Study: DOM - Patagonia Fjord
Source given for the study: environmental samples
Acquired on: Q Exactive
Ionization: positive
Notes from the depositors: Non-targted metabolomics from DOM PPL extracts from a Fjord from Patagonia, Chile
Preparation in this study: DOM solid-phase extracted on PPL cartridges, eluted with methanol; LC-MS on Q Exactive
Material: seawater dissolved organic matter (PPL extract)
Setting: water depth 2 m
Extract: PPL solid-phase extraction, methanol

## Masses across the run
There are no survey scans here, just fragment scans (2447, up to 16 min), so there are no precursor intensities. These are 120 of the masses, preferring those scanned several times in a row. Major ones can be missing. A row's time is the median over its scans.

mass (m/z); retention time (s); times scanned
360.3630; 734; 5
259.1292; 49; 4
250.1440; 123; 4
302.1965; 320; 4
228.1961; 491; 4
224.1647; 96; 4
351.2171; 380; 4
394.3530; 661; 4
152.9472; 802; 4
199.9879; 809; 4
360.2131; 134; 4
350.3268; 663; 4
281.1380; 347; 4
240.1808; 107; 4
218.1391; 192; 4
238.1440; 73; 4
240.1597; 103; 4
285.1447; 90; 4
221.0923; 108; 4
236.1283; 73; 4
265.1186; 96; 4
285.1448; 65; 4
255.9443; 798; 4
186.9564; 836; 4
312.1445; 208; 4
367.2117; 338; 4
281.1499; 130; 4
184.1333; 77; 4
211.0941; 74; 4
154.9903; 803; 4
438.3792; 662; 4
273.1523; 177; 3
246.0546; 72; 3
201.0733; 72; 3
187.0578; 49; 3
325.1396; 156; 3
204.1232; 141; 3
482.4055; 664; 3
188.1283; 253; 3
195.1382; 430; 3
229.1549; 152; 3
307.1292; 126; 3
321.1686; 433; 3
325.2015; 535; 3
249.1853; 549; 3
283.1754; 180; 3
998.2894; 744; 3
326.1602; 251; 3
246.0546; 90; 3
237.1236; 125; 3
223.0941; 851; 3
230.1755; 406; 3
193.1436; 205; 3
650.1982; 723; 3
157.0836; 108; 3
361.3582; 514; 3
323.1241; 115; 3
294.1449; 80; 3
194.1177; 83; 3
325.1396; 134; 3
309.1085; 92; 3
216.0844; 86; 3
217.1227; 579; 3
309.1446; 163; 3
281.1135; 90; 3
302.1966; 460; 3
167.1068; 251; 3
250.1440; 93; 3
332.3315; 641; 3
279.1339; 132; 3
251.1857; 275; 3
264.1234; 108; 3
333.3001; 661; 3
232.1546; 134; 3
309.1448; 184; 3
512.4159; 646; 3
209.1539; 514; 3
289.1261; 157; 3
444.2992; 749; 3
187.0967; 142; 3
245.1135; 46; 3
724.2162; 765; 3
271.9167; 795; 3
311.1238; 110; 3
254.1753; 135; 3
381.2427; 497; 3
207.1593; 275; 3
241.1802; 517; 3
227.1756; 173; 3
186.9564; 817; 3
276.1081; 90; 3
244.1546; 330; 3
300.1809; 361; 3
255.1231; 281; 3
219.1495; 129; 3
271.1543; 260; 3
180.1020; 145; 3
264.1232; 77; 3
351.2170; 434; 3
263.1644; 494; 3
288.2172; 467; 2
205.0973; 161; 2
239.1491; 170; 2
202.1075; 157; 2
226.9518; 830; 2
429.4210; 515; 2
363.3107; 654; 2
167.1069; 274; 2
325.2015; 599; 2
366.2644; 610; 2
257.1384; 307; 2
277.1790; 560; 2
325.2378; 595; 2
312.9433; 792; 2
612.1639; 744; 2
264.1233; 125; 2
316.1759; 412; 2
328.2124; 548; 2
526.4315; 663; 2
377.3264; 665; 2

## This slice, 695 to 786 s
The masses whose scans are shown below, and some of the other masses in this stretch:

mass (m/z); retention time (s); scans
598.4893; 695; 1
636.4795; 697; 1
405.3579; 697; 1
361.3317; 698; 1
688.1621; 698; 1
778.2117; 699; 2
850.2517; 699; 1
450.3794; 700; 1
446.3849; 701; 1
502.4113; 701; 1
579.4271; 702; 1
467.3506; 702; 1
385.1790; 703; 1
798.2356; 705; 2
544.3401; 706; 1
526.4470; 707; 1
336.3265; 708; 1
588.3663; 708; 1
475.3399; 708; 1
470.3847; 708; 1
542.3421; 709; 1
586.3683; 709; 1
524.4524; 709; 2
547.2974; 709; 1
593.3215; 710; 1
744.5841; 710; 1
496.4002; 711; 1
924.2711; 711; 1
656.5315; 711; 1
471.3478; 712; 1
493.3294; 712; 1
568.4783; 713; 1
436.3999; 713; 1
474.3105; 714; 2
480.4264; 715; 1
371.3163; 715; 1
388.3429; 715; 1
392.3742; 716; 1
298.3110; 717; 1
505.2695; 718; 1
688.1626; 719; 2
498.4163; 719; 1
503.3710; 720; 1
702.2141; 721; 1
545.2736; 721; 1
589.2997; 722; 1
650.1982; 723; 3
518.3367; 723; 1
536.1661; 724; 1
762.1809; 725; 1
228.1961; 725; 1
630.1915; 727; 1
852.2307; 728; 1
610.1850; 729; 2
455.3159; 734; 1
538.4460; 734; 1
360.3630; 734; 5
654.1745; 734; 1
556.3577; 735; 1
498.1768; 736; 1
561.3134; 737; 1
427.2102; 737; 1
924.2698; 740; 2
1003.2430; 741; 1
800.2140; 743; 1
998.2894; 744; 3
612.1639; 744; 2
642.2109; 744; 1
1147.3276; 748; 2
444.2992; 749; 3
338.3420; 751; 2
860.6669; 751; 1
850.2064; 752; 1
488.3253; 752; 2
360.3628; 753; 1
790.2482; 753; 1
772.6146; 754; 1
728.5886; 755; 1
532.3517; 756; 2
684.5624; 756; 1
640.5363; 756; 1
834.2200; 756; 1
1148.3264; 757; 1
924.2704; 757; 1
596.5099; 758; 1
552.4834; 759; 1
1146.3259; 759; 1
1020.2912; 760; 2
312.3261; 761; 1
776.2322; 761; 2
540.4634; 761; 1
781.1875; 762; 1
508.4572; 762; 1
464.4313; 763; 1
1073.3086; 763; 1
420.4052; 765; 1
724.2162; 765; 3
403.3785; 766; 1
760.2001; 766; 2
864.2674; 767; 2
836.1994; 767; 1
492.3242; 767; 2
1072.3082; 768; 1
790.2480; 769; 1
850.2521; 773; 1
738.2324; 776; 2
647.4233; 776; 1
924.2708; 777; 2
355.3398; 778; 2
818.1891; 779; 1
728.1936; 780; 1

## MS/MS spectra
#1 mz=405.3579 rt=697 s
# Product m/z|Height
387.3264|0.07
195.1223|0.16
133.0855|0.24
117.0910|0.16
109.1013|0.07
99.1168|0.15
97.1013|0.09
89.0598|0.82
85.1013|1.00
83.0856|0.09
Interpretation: [M+H]+ of C23H48O5; a weak lead is 2-[2-[2-(2-pentadecoxyethoxy)ethoxy]ethoxy]ethanol, CCCCCCCCCCCCCCCOCCOCCOCCOCCO or something close to it.
Peaks:
- 195.1223: C8H19O5+
- 117.0910: C6H13O2+
- 109.1013: C8H13+
- 99.1168: C7H15+
- 97.1013: C7H13+
- 85.1013: C6H13+
- 83.0856: C6H11+

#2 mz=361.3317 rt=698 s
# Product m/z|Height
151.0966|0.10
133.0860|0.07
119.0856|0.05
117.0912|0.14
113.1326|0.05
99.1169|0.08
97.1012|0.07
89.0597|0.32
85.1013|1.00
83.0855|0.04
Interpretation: [M+H]+ of C21H44O4; a weak lead is 2-[2-(2-pentadecoxyethoxy)ethoxy]ethanol, CCCCCCCCCCCCCCCOCCOCCOCCO or something close to it. Class: Organooxygen compounds.
Peaks:
- 151.0966: C6H15O4+
- 119.0856: C9H11+
- 117.0912: C6H13O2+
- 113.1326: C8H17+
- 99.1169: C7H15+
- 97.1012: C7H13+
- 85.1013: C6H13+
- 83.0855: C6H11+
Candidates for C21H44O4 [M+H]+, with the chance of each:
- 2-[2-(2-pentadecoxyethoxy)ethoxy]ethanol, CCCCCCCCCCCCCCCOCCOCCOCCO: 0.34
- 2-[2-[2-(3,7,11-trimethyldodecoxy)ethoxy]ethoxy]ethanol, CC(C)CCCC(C)CCCC(C)CCOCCOCCOCCO: 0.04
- something else: 0.62

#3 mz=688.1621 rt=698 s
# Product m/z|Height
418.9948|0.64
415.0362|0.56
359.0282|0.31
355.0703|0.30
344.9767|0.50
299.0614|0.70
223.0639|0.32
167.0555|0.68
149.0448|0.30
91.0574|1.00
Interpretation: Reads as siloxane background ion.

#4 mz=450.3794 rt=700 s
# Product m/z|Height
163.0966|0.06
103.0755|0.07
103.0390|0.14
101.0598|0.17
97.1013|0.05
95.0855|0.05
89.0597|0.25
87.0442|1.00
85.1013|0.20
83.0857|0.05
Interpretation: Tentative composition C24H52NO6+.
Peaks:
- 163.0966: C7H15O4+
- 103.0755: C5H11O2+
- 103.0390: C4H7O3+
- 101.0598: C5H9O2+
- 97.1013: C7H13+
- 95.0855: C7H11+
- 87.0442: C4H7O2+
- 85.1013: C6H13+
- 83.0857: C6H11+

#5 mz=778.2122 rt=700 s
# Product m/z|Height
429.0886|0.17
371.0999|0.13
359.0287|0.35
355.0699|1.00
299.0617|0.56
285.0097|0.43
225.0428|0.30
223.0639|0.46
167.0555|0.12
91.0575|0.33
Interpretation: Reads as siloxane background ion.

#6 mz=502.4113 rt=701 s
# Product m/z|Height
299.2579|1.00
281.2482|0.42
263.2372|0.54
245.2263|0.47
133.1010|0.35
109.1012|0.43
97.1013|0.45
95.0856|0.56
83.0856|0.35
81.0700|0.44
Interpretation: C28H56NO6+; most likely C28H52O6 as [M+NH4]+. No structure assigned.
Peaks:
- 299.2579: C18H35O3+
- 281.2482: C18H33O2+
- 263.2372: C18H31O+
- 245.2263: C18H29+
- 109.1012: C8H13+
- 97.1013: C7H13+
- 95.0856: C7H11+
- 83.0856: C6H11+
- 81.0700: C6H9+

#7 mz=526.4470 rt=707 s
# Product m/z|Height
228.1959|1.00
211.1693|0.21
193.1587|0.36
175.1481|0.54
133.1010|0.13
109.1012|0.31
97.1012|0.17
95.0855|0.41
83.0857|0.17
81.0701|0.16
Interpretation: Level 4: C31H60NO5+.
Peaks:
- 228.1959: C13H26NO2+
- 211.1693: C13H23O2+
- 193.1587: C13H21O+
- 175.1481: C13H19+
- 109.1012: C8H13+
- 97.1012: C7H13+
- 95.0855: C7H11+
- 83.0857: C6H11+
- 81.0701: C6H9+

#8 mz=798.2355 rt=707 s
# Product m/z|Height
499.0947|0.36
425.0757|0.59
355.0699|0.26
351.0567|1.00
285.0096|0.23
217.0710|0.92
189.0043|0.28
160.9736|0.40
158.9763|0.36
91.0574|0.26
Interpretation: No confident match or formula.

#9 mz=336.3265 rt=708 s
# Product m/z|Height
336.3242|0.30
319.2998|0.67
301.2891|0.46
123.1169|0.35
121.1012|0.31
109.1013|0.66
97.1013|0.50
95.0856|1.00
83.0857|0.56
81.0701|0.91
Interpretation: C22H42NO+; most likely C22H41NO as [M+H]+. No structure assigned.
Peaks:
- 336.3242: C22H42NO+ precursor
- 319.2998: C22H39O+ (loss of NH3)
- 301.2891: C22H37+ (loss of H2O + NH3)
- 123.1169: C9H15+
- 109.1013: C8H13+
- 97.1013: C7H13+
- 95.0856: C7H11+
- 83.0857: C6H11+
- 81.0701: C6H9+

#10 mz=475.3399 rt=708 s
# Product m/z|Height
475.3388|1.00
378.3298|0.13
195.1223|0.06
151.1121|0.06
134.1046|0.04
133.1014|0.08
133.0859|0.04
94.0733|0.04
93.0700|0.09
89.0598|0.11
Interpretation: The ion is C27H48NaO5+. Another ion of the same compound would help confirm this.
Peaks:
- 475.3388: C27H48NaO5+ precursor
- 195.1223: C8H19O5+
- 151.1121: C10H15O+
- 93.0700: C7H9+

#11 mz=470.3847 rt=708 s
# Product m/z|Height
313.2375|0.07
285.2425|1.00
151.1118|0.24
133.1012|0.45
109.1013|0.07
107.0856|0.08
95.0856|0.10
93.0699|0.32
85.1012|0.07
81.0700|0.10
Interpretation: The ion is C27H52NO5+.
Peaks:
- 313.2375: C18H33O4+
- 285.2425: C17H33O3+
- 151.1118: C10H15O+
- 109.1013: C8H13+
- 107.0856: C8H11+
- 95.0856: C7H11+
- 93.0699: C7H9+
- 85.1012: C6H13+
- 81.0700: C6H9+

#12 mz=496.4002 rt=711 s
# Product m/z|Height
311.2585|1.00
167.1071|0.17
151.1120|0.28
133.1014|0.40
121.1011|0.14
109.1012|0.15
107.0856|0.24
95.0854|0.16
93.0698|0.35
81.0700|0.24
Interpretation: The ion is C29H54NO5+.
Peaks:
- 311.2585: C19H35O3+
- 167.1071: C10H15O2+
- 151.1120: C10H15O+
- 109.1012: C8H13+
- 107.0856: C8H11+
- 95.0854: C7H11+
- 93.0698: C7H9+
- 81.0700: C6H9+

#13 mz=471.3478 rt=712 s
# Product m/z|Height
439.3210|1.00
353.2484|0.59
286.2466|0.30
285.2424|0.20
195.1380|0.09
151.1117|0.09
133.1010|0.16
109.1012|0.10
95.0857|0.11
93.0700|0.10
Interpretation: The ion is C30H47O4+.
Peaks:
- 439.3210: C29H43O3+ (loss of CH4O)
- 353.2484: C24H33O2+
- 285.2424: C17H33O3+
- 195.1380: C12H19O2+
- 151.1117: C10H15O+
- 109.1012: C8H13+
- 95.0857: C7H11+
- 93.0700: C7H9+

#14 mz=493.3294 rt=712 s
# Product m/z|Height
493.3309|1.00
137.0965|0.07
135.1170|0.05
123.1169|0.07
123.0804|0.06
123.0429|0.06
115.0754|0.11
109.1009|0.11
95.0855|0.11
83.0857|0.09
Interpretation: The ion is C30H46NaO4+. Another ion of the same compound would help confirm this.
Peaks:
- 493.3309: C30H46NaO4+ precursor
- 137.0965: C9H13O+
- 135.1170: C10H15+
- 123.1169: C9H15+
- 115.0754: C6H11O2+
- 109.1009: C8H13+
- 95.0855: C7H11+
- 83.0857: C6H11+

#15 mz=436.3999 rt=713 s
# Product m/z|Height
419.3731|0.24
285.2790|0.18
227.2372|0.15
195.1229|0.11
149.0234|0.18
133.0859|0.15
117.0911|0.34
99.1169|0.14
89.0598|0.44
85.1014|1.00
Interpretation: C24H54NO5+; most likely C24H50O5 as [M+NH4]+. No structure assigned.
Peaks:
- 419.3731: C24H51O5+ (loss of NH3)
- 227.2372: C15H31O+
- 195.1229: C8H19O5+
- 117.0911: C6H13O2+
- 99.1169: C7H15+
- 85.1014: C6H13+
Candidates for C24H50O5 [M+NH4]+, with the chance of each:
- 2-[2-[2-(2-hexadecoxyethoxy)ethoxy]ethoxy]ethanol, CCCCCCCCCCCCCCCCOCCOCCOCCOCCO: 0.43
- CCCCCCCCCCCCOCC(C)OCC(C)OCC(C)OCC(C)O: 0.08
- CCCCCCCCCCCCCCCOCC(C)OCCOCCOCCO (in silico): 0.03
- something else: 0.46

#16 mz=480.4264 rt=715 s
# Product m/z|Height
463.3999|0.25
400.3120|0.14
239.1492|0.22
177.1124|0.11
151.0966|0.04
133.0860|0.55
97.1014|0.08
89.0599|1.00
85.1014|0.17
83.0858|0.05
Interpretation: C26H58NO6+; most likely C26H54O6 as [M+NH4]+. No structure assigned.
Peaks:
- 463.3999: C26H55O6+ (loss of NH3)
- 239.1492: C10H23O6+
- 151.0966: C6H15O4+
- 97.1014: C7H13+
- 85.1014: C6H13+
- 83.0858: C6H11+
Candidates for C26H54O6 [M+NH4]+, with the chance of each:
- 2-[2-[2-[2-(2-hexadecoxyethoxy)ethoxy]ethoxy]ethoxy]ethanol, CCCCCCCCCCCCCCCCOCCOCCOCCOCCOCCO: 0.54
- something else: 0.46

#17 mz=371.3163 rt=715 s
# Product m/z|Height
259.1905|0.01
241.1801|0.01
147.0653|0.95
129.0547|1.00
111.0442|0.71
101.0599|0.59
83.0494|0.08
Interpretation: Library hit: Di(2-ethylhexyl) adipate; C22H42O4; [M+H]+; CCCCC(CC)COC(=O)CCCCC(=O)OCC(CC)CCCC.
Peaks:
- 259.1905: C14H27O4+ (piece *OC(=O)CCCCC(=O)OCC(CC)CCCC)
- 241.1801: C14H25O3+ (piece *C(=O)CCCCC(=O)OCC(CC)CCCC)
- 147.0653: C6H11O4+
- 129.0547: C6H9O3+
- 111.0442: C6H7O2+
- 101.0599: C5H9O2+
- 83.0494: C5H7O+

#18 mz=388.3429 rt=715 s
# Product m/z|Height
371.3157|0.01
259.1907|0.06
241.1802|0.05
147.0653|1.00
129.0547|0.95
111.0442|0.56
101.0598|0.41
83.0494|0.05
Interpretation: Comes out with scan 17, and the two masses fit one molecule, C22H42O4, as [M+H]+ there and [M+NH4]+ here. So this ion is probably C22H46NO4+.
Peaks:
- 259.1907: C14H27O4+
- 147.0653: C6H11O4+
- 129.0547: C6H9O3+
- 111.0442: C6H7O2+
- 101.0598: C5H9O2+
- 83.0494: C5H7O+

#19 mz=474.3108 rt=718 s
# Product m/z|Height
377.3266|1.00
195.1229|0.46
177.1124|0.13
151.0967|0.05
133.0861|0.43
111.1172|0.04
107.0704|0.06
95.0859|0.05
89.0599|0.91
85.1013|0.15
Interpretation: [M+NH4]+ of C21H44O8S; a weak lead is CCCCCCCCCCCCCOCCOCCOCCOCCOS(=O)(=O)O or something close to it. Class: Organic sulfuric acids and derivatives.
Peaks:
- 377.3266: C21H45O5+ (loss of H3NO3S)
- 195.1229: C8H19O5+
- 177.1124: C8H17O4+
- 151.0967: C6H15O4+
- 111.1172: C8H15+
- 107.0704: C4H11O3+
- 95.0859: C7H11+
- 89.0599: C4H9O2+
- 85.1013: C6H13+

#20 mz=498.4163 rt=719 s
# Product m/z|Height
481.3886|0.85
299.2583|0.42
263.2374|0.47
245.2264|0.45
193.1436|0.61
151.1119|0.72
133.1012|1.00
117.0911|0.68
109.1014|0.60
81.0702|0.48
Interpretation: C29H56NO5+; most likely C29H52O5 as [M+NH4]+. No structure assigned.
Peaks:
- 481.3886: C29H53O5+ (loss of NH3)
- 299.2583: C18H35O3+
- 263.2374: C18H31O+
- 245.2264: C18H29+
- 193.1436: C9H21O4+
- 151.1119: C10H15O+
- 117.0911: C6H13O2+
- 109.1014: C8H13+
- 81.0702: C6H9+

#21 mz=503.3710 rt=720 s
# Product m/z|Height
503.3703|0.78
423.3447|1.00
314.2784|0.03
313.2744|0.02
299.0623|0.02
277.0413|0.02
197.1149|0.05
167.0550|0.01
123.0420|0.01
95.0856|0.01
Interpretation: Appears at about the same time as scan 20, and the two masses fit one molecule, C29H52O5, as [M+NH4]+ there and [M+Na]+ here. That would make the ion C29H52NaO5+.
Peaks:
- 503.3703: C29H52NaO5+ precursor
- 423.3447: C24H48NaO4+ (loss of C5H4O)
- 197.1149: C9H18NaO3+

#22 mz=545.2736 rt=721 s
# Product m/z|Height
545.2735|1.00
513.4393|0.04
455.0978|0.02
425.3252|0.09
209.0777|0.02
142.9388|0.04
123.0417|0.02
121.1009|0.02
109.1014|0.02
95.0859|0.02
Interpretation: Fragments with one fitting formula: 109.1014 C8H13+, 95.0859 C7H11+.

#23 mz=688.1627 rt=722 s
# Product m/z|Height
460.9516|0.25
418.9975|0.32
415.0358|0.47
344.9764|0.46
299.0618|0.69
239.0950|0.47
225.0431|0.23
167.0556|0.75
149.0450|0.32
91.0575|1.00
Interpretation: Reads as siloxane background ion.

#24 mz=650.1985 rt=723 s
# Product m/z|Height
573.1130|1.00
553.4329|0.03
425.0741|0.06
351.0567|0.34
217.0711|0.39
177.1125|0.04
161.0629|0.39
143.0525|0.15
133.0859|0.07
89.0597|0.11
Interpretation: Fragments with one fitting formula: 89.0597 C4H9O2+.

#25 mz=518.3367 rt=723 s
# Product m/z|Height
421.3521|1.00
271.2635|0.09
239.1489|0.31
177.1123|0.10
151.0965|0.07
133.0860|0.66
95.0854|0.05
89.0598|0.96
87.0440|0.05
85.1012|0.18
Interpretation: [M+NH4]+ of C23H48O9S; a weak lead is CCCCCCCCCCCCCOCCOCCOCCOCCOCCOS(=O)(=O)O or something close to it.
Peaks:
- 421.3521: C23H49O6+ (loss of H3NO3S)
- 271.2635: C17H35O2+
- 239.1489: C10H23O6+
- 177.1123: C8H17O4+
- 151.0965: C6H15O4+
- 95.0854: C7H11+
- 89.0598: C4H9O2+
- 87.0440: C4H7O2+
- 85.1012: C6H13+

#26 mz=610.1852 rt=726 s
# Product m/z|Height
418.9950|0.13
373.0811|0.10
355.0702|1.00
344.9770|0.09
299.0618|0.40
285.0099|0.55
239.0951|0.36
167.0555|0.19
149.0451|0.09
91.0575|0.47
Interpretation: Reads as siloxane background ion.

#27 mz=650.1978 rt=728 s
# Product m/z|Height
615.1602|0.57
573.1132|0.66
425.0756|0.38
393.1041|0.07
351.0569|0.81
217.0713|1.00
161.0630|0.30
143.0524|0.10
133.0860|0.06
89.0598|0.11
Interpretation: Precursor loses H2O + NH3 to 615.1602. Fragments with one fitting formula: 89.0598 C4H9O2+.

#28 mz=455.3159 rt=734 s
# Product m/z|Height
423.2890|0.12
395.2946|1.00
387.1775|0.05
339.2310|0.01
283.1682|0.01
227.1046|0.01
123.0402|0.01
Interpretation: Tentative composition C29H43O4+.
Peaks:
- 423.2890: C28H39O3+ (loss of CH4O)
- 395.2946: C27H39O2+ (loss of C2H4O2)
Candidates for C29H42O4 [M+H]+, with the chance of each:
- COC(=O)C12CCC(C)(C)C(=O)C1=C1CCC3C4(C)CC(=O)CCC4CCC3(C)C1(C)CC2: 0.05
- COC(=O)C12CCC(C)(C)CC1C1C(=O)C=C3C4(C)CCC(=O)CC4CCC3(C)C1(C)CC2: 0.04
- COC(=O)C1(C)CCCC2(C)C1CCC13C=C(C(C)C)C(CC21)C1C2CC(CC2C(=O)O)C13: 0.03
- something else: 0.88

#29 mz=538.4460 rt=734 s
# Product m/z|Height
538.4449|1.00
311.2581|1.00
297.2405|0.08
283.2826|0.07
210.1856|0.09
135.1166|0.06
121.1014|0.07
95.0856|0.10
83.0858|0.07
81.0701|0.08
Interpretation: Tentative composition C32H60NO5+.
Peaks:
- 538.4449: C32H60NO5+ precursor
- 311.2581: C19H35O3+
- 210.1856: C13H24NO+
- 135.1166: C10H15+
- 95.0856: C7H11+
- 83.0858: C6H11+
- 81.0701: C6H9+

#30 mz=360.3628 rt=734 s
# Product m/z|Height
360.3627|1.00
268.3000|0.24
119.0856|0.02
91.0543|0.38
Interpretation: [M]+ of C25H46N: Cetalkonium, CCCCCCCCCCCCCCCC[N+](C)(C)Cc1ccccc1, or an isomer much like it.
Peaks:
- 360.3627: C25H46N+ precursor
- 268.3000: C18H38N+ (loss of C7H8)
- 119.0856: C9H11+
- 91.0543: C7H7+

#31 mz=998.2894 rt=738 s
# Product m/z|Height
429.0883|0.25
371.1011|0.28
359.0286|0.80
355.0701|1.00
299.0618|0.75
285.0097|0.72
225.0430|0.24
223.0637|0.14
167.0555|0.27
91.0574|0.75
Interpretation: Reads as siloxane background ion.

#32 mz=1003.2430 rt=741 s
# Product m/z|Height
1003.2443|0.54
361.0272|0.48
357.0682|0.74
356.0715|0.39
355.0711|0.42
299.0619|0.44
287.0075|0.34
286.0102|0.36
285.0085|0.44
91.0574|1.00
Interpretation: No confident match or formula.

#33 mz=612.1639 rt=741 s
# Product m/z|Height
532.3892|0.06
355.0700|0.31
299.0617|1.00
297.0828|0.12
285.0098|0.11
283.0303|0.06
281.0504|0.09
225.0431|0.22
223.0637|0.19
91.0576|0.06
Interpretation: Reads as siloxane background ion.

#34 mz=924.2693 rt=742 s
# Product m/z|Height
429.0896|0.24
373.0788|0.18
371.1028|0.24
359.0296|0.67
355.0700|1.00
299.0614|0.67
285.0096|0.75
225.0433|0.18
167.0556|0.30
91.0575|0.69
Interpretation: Reads as siloxane background ion.

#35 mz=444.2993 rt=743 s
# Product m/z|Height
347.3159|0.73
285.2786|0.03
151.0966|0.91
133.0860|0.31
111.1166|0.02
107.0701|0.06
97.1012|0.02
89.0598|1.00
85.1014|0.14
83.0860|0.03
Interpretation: Likely 2-[2-(2-tetradecoxyethoxy)ethoxy]ethyl hydrogen sulfate, CCCCCCCCCCCCCCOCCOCCOCCOS(=O)(=O)O or a close isomer (C20H42O7S, [M+NH4]+).
Peaks:
- 347.3159: C20H43O4+ (loss of H3NO3S)
- 151.0966: C6H15O4+
- 107.0701: C4H11O3+
- 89.0598: C4H9O2+
- 85.1014: C6H13+

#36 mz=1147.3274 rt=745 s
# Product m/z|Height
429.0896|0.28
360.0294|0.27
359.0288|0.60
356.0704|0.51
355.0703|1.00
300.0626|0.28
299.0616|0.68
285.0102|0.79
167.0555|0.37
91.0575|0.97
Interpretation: Reads as siloxane background ion.

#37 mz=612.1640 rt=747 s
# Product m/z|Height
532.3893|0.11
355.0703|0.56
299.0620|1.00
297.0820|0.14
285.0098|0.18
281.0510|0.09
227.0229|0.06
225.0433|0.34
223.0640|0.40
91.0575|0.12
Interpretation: Reads as siloxane background ion.

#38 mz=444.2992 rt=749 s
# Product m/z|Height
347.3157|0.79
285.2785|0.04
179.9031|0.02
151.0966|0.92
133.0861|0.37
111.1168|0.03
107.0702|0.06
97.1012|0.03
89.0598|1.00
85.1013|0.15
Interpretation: Likely 2-[2-(2-tetradecoxyethoxy)ethoxy]ethyl hydrogen sulfate, CCCCCCCCCCCCCCOCCOCCOCCOS(=O)(=O)O or a close isomer (C20H42O7S, [M+NH4]+).
Peaks:
- 347.3157: C20H43O4+ (loss of H3NO3S)
- 285.2785: C18H37O2+
- 151.0966: C6H15O4+
- 107.0702: C4H11O3+
- 89.0598: C4H9O2+
- 85.1013: C6H13+

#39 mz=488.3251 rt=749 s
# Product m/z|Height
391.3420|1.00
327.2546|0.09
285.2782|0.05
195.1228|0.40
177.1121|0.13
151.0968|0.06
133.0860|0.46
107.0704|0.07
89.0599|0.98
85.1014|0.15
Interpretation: Likely CCCCCCCCCCCCCCOCCOCCOCCOCCOS(=O)(=O)O or a close isomer (C22H46O8S, [M+NH4]+).
Peaks:
- 391.3420: C22H47O5+ (loss of H3NO3S)
- 285.2782: C18H37O2+
- 195.1228: C8H19O5+
- 177.1121: C8H17O4+
- 151.0968: C6H15O4+
- 107.0704: C4H11O3+
- 89.0599: C4H9O2+
- 85.1014: C6H13+

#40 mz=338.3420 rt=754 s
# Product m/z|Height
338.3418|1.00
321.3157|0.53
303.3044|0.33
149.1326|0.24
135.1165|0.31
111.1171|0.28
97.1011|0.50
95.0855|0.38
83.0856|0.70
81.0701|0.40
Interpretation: C22H44NO+; most likely C22H43NO as [M+H]+. No structure assigned.
Peaks:
- 338.3418: C22H44NO+ precursor
- 321.3157: C22H41O+ (loss of NH3)
- 303.3044: C22H39+ (loss of H2O + NH3)
- 149.1326: C11H17+
- 135.1165: C10H15+
- 111.1171: C8H15+
- 97.1011: C7H13+
- 95.0855: C7H11+
- 83.0856: C6H11+
- 81.0701: C6H9+

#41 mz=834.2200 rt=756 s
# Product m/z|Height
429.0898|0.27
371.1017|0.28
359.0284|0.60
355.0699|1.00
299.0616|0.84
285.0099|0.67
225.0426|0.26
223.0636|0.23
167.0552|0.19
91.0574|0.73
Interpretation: Reads as siloxane background ion.

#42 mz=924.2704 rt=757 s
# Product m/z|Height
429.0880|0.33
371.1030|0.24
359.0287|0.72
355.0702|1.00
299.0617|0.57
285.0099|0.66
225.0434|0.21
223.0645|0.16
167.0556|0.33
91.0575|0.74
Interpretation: Reads as siloxane background ion.

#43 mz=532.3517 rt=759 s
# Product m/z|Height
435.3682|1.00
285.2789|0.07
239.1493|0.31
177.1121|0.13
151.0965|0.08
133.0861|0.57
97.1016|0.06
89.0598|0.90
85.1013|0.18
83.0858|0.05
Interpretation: [M+NH4]+ of C24H50O9S; a weak lead is CCCCCCCCCCCCCCOCCOCCOCCOCCOCCOS(=O)(=O)O or something close to it.
Peaks:
- 435.3682: C24H51O6+ (loss of H3NO3S)
- 285.2789: C18H37O2+
- 239.1493: C10H23O6+
- 177.1121: C8H17O4+
- 151.0965: C6H15O4+
- 97.1016: C7H13+
- 89.0598: C4H9O2+
- 85.1013: C6H13+
- 83.0858: C6H11+

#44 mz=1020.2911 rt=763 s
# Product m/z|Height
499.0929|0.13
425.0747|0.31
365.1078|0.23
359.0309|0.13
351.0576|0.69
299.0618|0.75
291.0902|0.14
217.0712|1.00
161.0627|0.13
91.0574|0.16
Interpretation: Unknown.

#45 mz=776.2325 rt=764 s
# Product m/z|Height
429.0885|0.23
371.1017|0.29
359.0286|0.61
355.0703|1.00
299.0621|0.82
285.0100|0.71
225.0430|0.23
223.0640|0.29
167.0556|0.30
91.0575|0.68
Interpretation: Reads as siloxane background ion.

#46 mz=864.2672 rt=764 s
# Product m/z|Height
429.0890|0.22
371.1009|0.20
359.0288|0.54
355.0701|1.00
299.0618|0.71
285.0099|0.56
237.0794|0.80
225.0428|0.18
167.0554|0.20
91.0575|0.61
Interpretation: Reads as siloxane background ion.

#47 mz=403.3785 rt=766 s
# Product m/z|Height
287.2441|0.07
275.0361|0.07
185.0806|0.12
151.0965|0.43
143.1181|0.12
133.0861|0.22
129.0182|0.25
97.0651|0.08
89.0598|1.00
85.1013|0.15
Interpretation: [M+H]+ of C24H50O4; a weak lead is 2-[2-(2-octadecoxyethoxy)ethoxy]ethanol, CCCCCCCCCCCCCCCCCCOCCOCCOCCO or something close to it.
Peaks:
- 151.0965: C6H15O4+
- 97.0651: C6H9O+
- 85.1013: C6H13+

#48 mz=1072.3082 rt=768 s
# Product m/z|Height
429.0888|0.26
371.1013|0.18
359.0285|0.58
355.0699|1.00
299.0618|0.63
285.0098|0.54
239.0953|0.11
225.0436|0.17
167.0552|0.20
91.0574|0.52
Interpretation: Reads as siloxane background ion.

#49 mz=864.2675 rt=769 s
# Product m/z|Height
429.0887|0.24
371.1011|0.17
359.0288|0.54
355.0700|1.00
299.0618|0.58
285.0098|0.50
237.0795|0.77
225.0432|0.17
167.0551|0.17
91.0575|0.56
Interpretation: Reads as siloxane background ion.

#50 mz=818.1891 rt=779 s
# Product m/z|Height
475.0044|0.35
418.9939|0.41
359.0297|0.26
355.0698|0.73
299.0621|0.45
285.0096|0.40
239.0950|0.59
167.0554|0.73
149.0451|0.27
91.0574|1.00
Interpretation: Reads as siloxane background ion.

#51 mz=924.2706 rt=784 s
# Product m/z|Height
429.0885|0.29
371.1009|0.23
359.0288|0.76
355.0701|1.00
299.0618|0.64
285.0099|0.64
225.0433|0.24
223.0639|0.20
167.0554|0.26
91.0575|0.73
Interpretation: Reads as siloxane background ion.

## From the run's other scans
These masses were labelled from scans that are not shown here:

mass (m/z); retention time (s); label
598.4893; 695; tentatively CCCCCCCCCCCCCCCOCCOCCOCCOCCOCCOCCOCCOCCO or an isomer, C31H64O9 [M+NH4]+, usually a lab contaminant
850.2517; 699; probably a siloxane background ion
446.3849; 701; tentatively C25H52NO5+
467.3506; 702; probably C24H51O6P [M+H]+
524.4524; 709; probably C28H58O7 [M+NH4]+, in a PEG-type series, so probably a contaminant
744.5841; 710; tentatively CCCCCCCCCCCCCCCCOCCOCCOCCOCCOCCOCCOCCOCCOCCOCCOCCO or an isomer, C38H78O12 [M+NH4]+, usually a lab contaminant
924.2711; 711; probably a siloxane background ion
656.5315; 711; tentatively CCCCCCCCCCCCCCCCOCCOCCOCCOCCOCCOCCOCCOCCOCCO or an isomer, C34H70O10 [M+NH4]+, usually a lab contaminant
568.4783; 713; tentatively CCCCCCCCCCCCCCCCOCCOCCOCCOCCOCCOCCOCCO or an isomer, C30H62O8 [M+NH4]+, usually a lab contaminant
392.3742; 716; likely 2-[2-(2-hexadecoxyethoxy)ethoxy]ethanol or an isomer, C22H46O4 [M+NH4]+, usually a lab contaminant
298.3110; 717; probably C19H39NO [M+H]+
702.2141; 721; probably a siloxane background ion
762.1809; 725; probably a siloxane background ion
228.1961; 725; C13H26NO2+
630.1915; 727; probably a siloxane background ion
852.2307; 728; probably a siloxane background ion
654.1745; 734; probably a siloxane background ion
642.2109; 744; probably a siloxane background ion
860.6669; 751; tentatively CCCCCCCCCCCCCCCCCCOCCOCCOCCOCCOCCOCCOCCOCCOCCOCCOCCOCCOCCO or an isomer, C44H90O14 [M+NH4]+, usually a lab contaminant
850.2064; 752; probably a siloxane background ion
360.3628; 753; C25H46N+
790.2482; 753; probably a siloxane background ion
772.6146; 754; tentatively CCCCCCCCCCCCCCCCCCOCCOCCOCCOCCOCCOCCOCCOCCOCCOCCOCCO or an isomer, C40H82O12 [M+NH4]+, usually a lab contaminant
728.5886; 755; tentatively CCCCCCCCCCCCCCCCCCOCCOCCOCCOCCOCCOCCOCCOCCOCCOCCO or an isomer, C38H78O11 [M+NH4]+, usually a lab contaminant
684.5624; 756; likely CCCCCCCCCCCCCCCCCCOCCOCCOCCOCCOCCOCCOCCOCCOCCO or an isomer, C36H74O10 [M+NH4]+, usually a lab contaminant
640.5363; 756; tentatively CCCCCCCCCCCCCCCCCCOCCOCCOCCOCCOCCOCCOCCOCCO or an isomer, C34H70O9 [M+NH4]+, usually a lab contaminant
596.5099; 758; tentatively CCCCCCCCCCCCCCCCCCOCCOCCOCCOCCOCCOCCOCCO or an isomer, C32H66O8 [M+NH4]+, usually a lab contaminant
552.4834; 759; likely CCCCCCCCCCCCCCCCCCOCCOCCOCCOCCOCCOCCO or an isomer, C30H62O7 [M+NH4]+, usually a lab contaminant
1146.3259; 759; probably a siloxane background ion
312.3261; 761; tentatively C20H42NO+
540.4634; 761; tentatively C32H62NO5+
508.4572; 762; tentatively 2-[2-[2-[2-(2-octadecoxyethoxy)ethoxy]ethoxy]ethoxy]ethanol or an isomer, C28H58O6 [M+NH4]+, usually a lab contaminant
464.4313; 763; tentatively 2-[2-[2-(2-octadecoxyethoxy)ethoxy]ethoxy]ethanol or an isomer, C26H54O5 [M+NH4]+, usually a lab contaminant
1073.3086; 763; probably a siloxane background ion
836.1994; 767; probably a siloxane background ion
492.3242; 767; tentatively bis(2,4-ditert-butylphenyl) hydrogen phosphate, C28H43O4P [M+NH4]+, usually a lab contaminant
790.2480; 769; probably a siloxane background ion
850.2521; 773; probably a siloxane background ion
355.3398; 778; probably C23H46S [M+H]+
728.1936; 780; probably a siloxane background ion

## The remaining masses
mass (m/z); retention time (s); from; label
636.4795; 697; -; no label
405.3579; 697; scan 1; tentatively 2-[2-[2-(2-pentadecoxyethoxy)ethoxy]ethoxy]ethanol or an isomer, C23H48O5 [M+H]+, usually a lab contaminant
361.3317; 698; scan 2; tentatively 2-[2-(2-pentadecoxyethoxy)ethoxy]ethanol or an isomer, C21H44O4 [M+H]+, usually a lab contaminant
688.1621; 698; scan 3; probably a siloxane background ion
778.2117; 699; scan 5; probably a siloxane background ion
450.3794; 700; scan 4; tentatively C24H52NO6+
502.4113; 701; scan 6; probably C28H52O6 [M+NH4]+
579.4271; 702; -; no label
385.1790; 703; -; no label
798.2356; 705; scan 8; no label
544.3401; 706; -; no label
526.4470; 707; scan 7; C31H60NO5+
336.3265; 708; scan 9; probably C22H41NO [M+H]+
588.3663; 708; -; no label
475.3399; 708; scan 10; probably C27H48NaO5+
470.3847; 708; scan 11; C27H52NO5+
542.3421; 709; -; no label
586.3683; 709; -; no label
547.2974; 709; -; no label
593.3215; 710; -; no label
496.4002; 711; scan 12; C29H54NO5+
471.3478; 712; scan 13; C30H47O4+
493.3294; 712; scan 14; probably C30H46NaO4+
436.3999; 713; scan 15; probably C24H50O5 [M+NH4]+, in a PEG-type series, so probably a contaminant
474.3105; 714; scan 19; tentatively CCCCCCCCCCCCCOCCOCCOCCOCCOS(=O)(=O)O or an isomer, C21H44O8S [M+NH4]+, usually a lab contaminant
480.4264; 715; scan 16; probably C26H54O6 [M+NH4]+, in a PEG-type series, so probably a contaminant
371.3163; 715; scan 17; putatively Di(2-ethylhexyl) adipate, C22H42O4 [M+H]+, usually a lab contaminant
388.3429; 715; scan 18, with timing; probably [M+NH4]+ of the molecule that gives 371.3163 (putatively Di(2-ethylhexyl) adipate), usually a lab contaminant
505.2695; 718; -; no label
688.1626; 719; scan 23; probably a siloxane background ion
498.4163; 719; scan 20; probably C29H52O5 [M+NH4]+
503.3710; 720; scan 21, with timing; probably [M+Na]+ of the molecule that gives 498.4163 (C29H52O5)
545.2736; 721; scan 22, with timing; probably [M+2Na-H]+ of the molecule that gives 518.3367 (tentatively CCCCCCCCCCCCCOCCOCCOCCOCCOCCOS(=O)(=O)O or an isomer), usually a lab contaminant
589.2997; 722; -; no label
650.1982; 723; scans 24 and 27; no label
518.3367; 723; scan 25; tentatively CCCCCCCCCCCCCOCCOCCOCCOCCOCCOS(=O)(=O)O or an isomer, C23H48O9S [M+NH4]+, usually a lab contaminant
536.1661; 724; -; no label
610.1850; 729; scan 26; probably a siloxane background ion
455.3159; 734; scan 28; tentatively C29H43O4+
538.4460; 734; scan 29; tentatively C32H60NO5+
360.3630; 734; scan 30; Cetalkonium or an isomer, C25H46N [M]+, usually a lab contaminant
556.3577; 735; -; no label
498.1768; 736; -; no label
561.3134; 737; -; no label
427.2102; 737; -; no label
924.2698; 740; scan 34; probably a siloxane background ion
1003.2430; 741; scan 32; no label
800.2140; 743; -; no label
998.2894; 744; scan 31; probably a siloxane background ion
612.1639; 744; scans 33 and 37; probably a siloxane background ion
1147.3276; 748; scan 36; probably a siloxane background ion
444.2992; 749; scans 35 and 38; likely 2-[2-(2-tetradecoxyethoxy)ethoxy]ethyl hydrogen sulfate or an isomer, C20H42O7S [M+NH4]+, usually a lab contaminant
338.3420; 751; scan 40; probably C22H43NO [M+H]+
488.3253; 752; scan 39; likely CCCCCCCCCCCCCCOCCOCCOCCOCCOS(=O)(=O)O or an isomer, C22H46O8S [M+NH4]+, usually a lab contaminant
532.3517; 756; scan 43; tentatively CCCCCCCCCCCCCCOCCOCCOCCOCCOCCOS(=O)(=O)O or an isomer, C24H50O9S [M+NH4]+, usually a lab contaminant
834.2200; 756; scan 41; probably a siloxane background ion
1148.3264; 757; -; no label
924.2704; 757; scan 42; probably a siloxane background ion
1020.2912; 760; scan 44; no label
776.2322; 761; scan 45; probably a siloxane background ion
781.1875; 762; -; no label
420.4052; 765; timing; probably [M+NH4]+ of the molecule that gives 403.3785 (tentatively 2-[2-(2-octadecoxyethoxy)ethoxy]ethanol or an isomer), usually a lab contaminant
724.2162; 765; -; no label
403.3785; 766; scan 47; tentatively 2-[2-(2-octadecoxyethoxy)ethoxy]ethanol or an isomer, C24H50O4 [M+H]+, usually a lab contaminant
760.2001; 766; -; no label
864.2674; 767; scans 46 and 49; probably a siloxane background ion
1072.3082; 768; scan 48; probably a siloxane background ion
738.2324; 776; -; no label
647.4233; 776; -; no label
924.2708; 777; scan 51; probably a siloxane background ion
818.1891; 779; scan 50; probably a siloxane background ion

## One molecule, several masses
- At 715 s, 2 masses probably come from one molecule, putatively Di(2-ethylhexyl) adipate (C22H42O4), usually a lab contaminant: 371.3163 [M+H]+ and 388.3429 [M+NH4]+.
- At 719 s, 2 masses probably come from one molecule, C29H52O5: 498.4163 [M+NH4]+ and 503.3710 [M+Na]+.
- At 723 s, 2 masses probably come from one molecule, tentatively CCCCCCCCCCCCCOCCOCCOCCOCCOCCOS(=O)(=O)O or an isomer (C23H48O9S), usually a lab contaminant: 518.3367 [M+NH4]+ and 545.2736 [M+2Na-H]+.
- At 766 s, 2 masses probably come from one molecule, tentatively 2-[2-(2-octadecoxyethoxy)ethoxy]ethanol or an isomer (C24H50O4), usually a lab contaminant: 403.3785 [M+H]+ and 420.4052 [M+NH4]+.